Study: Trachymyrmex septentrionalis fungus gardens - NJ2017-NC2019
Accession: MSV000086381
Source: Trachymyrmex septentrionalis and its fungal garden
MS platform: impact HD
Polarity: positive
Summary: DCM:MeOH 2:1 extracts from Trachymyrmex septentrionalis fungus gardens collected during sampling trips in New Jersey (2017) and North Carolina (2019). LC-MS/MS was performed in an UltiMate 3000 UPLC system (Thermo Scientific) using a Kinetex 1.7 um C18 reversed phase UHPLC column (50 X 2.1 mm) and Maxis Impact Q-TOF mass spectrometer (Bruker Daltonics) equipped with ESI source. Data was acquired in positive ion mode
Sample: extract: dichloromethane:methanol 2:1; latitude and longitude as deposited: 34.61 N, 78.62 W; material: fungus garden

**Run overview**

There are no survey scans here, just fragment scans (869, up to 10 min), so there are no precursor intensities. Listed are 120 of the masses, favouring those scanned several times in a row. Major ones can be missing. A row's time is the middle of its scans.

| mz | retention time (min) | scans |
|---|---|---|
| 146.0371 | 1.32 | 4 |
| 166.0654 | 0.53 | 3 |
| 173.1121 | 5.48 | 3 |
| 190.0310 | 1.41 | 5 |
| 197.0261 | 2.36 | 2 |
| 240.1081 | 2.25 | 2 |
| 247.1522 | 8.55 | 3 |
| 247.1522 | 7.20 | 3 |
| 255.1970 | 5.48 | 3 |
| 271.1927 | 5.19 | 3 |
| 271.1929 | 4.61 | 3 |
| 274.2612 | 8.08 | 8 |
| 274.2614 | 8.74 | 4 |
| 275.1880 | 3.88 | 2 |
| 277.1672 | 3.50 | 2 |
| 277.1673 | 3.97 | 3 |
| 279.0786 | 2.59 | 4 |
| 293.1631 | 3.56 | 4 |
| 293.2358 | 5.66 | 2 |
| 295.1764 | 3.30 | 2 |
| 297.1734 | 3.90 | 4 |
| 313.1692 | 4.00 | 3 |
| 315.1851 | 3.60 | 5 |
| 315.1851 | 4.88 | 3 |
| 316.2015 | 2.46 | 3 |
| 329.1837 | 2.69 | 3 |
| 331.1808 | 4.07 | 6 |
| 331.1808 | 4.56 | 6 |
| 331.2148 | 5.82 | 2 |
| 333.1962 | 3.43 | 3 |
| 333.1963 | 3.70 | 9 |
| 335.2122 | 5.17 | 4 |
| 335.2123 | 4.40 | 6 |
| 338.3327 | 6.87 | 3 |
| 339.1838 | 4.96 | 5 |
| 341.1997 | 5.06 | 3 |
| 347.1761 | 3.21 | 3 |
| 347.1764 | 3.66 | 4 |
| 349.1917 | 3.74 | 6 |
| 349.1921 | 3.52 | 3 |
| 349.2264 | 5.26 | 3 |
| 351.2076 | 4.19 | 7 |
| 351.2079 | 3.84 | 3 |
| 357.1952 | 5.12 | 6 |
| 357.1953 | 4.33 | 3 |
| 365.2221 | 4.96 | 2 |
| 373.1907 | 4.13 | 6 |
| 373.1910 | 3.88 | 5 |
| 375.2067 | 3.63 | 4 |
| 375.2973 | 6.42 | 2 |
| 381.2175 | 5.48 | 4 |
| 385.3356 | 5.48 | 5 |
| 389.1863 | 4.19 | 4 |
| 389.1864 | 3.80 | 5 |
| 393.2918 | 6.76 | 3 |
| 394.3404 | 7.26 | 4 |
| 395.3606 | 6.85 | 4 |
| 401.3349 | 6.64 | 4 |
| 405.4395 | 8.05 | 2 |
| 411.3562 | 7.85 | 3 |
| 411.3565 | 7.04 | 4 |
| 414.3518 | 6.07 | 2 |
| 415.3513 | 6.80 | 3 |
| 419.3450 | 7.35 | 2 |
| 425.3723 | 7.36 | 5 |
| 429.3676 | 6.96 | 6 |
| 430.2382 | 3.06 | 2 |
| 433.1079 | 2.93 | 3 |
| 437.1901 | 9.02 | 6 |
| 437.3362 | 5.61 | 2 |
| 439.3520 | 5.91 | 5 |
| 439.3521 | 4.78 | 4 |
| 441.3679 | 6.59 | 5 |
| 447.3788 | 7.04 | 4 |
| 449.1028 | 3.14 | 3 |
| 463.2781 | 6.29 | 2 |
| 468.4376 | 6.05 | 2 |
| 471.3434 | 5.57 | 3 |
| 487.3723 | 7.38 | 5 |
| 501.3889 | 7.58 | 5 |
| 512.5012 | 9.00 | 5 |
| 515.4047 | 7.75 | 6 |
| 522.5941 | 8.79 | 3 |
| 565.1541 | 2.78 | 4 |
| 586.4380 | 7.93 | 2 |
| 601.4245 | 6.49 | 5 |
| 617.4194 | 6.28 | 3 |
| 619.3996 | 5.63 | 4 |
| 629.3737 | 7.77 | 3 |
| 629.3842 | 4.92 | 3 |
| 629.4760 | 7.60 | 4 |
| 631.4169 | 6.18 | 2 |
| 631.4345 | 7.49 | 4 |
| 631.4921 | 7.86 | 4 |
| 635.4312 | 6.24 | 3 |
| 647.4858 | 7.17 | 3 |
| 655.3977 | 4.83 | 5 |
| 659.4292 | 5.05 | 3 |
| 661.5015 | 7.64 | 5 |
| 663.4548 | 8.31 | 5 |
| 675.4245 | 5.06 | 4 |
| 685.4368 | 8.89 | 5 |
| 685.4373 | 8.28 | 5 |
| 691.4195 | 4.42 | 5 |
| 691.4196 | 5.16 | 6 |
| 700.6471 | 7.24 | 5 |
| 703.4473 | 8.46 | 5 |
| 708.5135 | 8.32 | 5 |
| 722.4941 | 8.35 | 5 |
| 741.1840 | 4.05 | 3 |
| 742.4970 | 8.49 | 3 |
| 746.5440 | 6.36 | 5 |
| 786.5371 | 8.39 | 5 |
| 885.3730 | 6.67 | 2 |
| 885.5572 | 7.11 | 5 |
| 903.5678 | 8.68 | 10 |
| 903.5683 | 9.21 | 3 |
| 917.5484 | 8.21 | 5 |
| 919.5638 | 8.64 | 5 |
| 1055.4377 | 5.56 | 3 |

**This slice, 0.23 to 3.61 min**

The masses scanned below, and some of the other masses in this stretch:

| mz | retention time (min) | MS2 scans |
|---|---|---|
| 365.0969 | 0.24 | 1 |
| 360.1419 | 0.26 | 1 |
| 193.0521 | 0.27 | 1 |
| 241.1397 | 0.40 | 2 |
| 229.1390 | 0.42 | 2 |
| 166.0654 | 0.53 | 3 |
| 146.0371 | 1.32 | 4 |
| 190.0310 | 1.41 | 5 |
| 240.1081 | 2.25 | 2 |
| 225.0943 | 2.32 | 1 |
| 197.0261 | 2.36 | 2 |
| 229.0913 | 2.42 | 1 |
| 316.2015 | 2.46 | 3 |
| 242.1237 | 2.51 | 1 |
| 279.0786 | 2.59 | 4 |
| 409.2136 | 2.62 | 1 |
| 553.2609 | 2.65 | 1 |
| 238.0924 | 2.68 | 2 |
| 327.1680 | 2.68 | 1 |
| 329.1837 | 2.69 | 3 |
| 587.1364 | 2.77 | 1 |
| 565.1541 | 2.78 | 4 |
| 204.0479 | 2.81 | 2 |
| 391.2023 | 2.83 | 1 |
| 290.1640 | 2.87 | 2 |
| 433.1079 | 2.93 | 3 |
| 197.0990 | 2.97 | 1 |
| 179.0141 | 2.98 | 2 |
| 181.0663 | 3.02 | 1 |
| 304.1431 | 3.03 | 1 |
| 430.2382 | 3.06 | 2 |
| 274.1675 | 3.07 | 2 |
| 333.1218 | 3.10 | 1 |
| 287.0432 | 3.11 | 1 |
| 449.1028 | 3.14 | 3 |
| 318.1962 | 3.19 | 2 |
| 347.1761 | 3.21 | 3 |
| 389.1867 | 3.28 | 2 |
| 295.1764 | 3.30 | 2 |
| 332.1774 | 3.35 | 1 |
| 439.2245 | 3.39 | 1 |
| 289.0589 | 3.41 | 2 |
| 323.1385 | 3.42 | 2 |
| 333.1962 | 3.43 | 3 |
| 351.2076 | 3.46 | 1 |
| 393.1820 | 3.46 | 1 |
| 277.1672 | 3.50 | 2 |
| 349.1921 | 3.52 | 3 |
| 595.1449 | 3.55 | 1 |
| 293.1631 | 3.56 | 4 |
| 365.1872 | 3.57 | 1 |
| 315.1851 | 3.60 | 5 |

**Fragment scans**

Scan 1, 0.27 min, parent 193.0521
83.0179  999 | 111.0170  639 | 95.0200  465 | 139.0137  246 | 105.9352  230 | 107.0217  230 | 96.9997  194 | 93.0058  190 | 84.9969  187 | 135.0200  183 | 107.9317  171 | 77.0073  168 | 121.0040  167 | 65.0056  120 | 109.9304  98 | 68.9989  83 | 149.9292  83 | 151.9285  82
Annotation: No confident formula. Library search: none.

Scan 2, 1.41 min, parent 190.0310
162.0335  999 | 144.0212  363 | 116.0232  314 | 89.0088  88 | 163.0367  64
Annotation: Reads as calcium adduct ion (CaC6H13NOCl+). Estimated probability 0.62.

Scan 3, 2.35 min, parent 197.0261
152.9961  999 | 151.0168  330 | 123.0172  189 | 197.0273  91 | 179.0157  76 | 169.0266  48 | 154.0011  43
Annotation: Reads as iron adduct ion (FeC8H13O2+). Estimated probability 0.64.

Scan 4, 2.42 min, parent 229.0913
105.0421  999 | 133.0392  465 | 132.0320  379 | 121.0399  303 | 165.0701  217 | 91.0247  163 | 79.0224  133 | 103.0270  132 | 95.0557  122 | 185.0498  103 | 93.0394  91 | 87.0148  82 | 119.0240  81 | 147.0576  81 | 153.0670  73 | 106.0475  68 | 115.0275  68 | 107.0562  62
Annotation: No confident formula. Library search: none.

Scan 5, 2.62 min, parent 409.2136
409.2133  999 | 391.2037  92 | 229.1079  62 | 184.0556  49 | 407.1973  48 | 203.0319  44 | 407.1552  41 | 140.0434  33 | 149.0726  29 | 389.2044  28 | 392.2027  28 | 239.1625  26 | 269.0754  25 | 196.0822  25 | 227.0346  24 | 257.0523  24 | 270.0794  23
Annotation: Best ion formula, uncertain: C24H29N2O4+. A better scan would help confirm this.

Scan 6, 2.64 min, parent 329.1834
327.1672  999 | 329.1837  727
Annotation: Best ion formula, uncertain: C17H26N2NaO3+. A better scan would help confirm this.

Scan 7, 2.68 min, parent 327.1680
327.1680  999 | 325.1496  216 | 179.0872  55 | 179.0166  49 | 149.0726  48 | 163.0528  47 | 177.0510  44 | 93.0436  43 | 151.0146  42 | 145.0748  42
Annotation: Best ion formula, uncertain: C17H24N2NaO3+. A better scan would help confirm this.

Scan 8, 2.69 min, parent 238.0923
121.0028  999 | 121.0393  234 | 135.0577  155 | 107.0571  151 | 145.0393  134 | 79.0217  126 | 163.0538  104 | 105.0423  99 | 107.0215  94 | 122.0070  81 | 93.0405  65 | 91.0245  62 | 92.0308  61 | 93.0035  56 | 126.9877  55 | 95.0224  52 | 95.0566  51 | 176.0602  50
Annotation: By mass alone: 121.0393 C6H5N2O+. No confident formula. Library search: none.

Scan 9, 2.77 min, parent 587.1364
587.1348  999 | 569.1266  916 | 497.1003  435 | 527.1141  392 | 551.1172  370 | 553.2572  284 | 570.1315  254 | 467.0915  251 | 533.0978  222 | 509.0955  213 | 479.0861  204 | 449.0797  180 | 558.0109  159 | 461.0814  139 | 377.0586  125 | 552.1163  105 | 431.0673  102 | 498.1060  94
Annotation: Best ion formula, uncertain: C26H28NaO14+. A better scan would help confirm this.

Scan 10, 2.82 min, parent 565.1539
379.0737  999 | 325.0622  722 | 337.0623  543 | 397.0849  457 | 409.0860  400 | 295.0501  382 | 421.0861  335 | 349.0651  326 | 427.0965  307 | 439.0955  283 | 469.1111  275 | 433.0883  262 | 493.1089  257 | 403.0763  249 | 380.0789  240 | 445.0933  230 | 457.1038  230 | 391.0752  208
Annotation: No confident formula. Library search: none.

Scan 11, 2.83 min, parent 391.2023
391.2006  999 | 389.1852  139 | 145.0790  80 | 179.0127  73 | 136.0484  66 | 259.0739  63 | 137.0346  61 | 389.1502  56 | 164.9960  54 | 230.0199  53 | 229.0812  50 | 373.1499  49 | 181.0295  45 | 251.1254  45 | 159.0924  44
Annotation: Best ion formula, uncertain: C24H27N2O3+. This ion alone may not settle the call.

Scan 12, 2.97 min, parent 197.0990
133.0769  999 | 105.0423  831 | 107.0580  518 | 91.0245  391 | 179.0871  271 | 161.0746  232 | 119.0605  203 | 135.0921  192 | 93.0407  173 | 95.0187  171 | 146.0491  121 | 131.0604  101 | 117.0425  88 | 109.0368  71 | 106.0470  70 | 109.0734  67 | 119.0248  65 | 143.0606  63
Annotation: Neutral losses: H2O to 179.0871. By mass alone: 135.0921 C8H11N2+. No confident formula. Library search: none.

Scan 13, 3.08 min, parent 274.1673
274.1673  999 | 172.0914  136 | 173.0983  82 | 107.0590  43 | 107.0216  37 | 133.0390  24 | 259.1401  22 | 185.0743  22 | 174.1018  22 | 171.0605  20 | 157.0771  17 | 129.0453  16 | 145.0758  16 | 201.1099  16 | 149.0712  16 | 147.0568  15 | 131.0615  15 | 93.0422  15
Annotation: No confident formula. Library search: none.

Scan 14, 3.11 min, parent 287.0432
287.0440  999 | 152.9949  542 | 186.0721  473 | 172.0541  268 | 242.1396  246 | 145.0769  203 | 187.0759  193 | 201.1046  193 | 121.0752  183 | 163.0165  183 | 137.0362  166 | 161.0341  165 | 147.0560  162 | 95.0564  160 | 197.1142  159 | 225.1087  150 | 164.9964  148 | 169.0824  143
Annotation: By mass alone: 161.0341 C8H5N2O2+. No confident formula. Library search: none.

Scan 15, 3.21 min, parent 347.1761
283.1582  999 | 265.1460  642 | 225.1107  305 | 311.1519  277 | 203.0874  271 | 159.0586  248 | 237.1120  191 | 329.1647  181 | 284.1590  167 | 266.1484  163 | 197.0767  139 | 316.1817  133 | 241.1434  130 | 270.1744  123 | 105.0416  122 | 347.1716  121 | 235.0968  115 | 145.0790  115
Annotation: Best ion formula, uncertain: C22H23N2O2+. This ion alone may not settle the call.

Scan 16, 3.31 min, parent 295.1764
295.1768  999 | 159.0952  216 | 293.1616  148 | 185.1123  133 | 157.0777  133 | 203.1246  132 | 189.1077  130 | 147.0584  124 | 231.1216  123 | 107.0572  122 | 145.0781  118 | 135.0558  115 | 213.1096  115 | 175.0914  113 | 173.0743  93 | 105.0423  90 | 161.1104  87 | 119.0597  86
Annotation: Best ion formula, uncertain: C14H31O2S2+. A better scan would help confirm this. Much of the strong signal is not assigned to this ion.

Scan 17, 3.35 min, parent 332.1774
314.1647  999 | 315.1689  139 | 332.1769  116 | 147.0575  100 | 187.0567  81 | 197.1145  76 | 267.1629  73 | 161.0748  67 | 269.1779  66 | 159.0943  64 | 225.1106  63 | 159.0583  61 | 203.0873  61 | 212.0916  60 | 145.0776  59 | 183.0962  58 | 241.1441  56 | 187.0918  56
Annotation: Tentative formulas, best first: C21H22N3O+, score 0.11. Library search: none.

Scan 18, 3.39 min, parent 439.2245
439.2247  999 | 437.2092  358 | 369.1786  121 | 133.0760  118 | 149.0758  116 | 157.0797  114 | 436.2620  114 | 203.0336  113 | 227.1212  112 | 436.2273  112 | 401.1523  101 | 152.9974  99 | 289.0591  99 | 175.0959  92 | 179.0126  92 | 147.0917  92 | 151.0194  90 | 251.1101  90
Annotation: By mass alone: 147.0917 C9H11N2+. No confident formula. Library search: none.

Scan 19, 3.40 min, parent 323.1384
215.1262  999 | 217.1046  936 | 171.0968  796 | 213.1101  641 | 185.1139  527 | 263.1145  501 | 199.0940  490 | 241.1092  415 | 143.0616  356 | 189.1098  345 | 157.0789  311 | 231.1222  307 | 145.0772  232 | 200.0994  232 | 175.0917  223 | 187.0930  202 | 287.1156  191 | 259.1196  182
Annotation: Neutral losses: 2 H2O to 287.1156. No confident formula. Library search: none.

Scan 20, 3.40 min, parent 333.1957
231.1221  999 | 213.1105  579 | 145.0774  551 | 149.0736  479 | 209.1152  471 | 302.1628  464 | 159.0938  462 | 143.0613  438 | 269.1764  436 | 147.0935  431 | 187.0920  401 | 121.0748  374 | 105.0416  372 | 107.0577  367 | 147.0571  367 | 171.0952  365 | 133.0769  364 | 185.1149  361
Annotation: No confident formula. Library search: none.

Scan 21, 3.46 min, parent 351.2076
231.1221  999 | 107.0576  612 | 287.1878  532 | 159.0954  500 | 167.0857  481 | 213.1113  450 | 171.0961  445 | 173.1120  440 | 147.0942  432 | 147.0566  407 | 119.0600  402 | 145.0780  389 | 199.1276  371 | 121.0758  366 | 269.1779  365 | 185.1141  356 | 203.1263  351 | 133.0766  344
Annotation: By mass alone: 167.0857 C13H11+, 121.0758 C7H9N2+, 119.0600 C7H7N2+. No confident formula. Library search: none.

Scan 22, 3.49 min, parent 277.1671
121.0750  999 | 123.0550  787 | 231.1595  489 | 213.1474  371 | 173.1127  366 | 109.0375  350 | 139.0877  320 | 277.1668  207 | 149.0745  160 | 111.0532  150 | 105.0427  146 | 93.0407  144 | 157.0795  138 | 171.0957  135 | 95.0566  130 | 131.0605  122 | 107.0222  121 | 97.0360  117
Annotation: By mass alone: 131.0605 C8H7N2+, 123.0550 C6H7N2O+. No confident formula. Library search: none.

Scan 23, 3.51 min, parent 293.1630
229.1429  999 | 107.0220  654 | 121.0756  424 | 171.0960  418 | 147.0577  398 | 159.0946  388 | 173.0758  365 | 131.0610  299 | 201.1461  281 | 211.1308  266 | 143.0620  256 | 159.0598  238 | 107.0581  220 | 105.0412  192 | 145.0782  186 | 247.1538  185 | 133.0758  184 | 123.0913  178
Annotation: By mass alone: 123.0913 C7H11N2+, 121.0756 C7H9N2+. No confident formula. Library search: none.

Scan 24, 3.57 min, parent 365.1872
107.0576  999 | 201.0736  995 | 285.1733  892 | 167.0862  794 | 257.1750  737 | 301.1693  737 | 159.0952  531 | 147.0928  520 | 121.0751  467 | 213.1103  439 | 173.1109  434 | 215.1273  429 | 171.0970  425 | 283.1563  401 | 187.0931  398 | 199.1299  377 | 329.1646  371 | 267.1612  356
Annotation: Best ion formula, uncertain: C22H25N2O3+. A better scan would help confirm this. Much of the strong signal is not assigned to this ion.

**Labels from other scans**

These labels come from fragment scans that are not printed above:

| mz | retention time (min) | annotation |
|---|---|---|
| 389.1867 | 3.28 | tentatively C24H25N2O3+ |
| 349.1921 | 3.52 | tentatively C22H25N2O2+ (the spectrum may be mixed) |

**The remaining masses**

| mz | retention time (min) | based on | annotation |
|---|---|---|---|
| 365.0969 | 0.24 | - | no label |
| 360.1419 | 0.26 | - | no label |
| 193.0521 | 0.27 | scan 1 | no label |
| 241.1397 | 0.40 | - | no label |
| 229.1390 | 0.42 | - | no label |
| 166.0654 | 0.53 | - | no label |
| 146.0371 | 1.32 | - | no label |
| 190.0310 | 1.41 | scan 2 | probably a calcium adduct ion |
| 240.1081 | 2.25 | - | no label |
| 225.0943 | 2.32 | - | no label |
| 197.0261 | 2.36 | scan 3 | probably an iron adduct ion |
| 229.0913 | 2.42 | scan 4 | no label |
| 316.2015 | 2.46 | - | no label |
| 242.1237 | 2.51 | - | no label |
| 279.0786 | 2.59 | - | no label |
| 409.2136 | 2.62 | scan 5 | tentatively C24H29N2O4+ |
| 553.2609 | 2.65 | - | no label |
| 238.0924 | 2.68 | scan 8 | no label |
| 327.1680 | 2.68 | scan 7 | tentatively C17H24N2NaO3+ |
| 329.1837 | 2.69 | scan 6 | tentatively C17H26N2NaO3+ |
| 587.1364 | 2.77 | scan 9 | tentatively C26H28NaO14+ |
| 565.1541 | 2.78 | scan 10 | no label |
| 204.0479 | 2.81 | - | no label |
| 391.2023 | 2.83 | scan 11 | tentatively C24H27N2O3+ |
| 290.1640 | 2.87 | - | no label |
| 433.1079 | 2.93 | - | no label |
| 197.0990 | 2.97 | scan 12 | no label |
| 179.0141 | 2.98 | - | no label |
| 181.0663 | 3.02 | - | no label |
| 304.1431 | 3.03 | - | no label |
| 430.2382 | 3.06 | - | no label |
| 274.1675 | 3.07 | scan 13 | no label |
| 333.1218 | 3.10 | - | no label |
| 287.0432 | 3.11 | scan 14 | no label |
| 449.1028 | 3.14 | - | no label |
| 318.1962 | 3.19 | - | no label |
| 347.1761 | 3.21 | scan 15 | tentatively C22H23N2O2+ |
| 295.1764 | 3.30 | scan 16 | tentatively C14H31O2S2+ (the spectrum may be mixed) |
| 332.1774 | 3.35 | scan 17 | no label |
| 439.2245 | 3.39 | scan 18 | no label |
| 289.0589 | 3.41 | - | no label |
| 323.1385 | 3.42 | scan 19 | no label |
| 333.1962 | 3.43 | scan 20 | no label |
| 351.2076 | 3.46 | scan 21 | no label |
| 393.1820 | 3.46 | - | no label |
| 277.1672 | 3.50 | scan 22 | no label |
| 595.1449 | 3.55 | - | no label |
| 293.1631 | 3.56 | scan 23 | no label |
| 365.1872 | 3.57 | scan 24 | tentatively C22H25N2O3+ (the spectrum may be mixed) |
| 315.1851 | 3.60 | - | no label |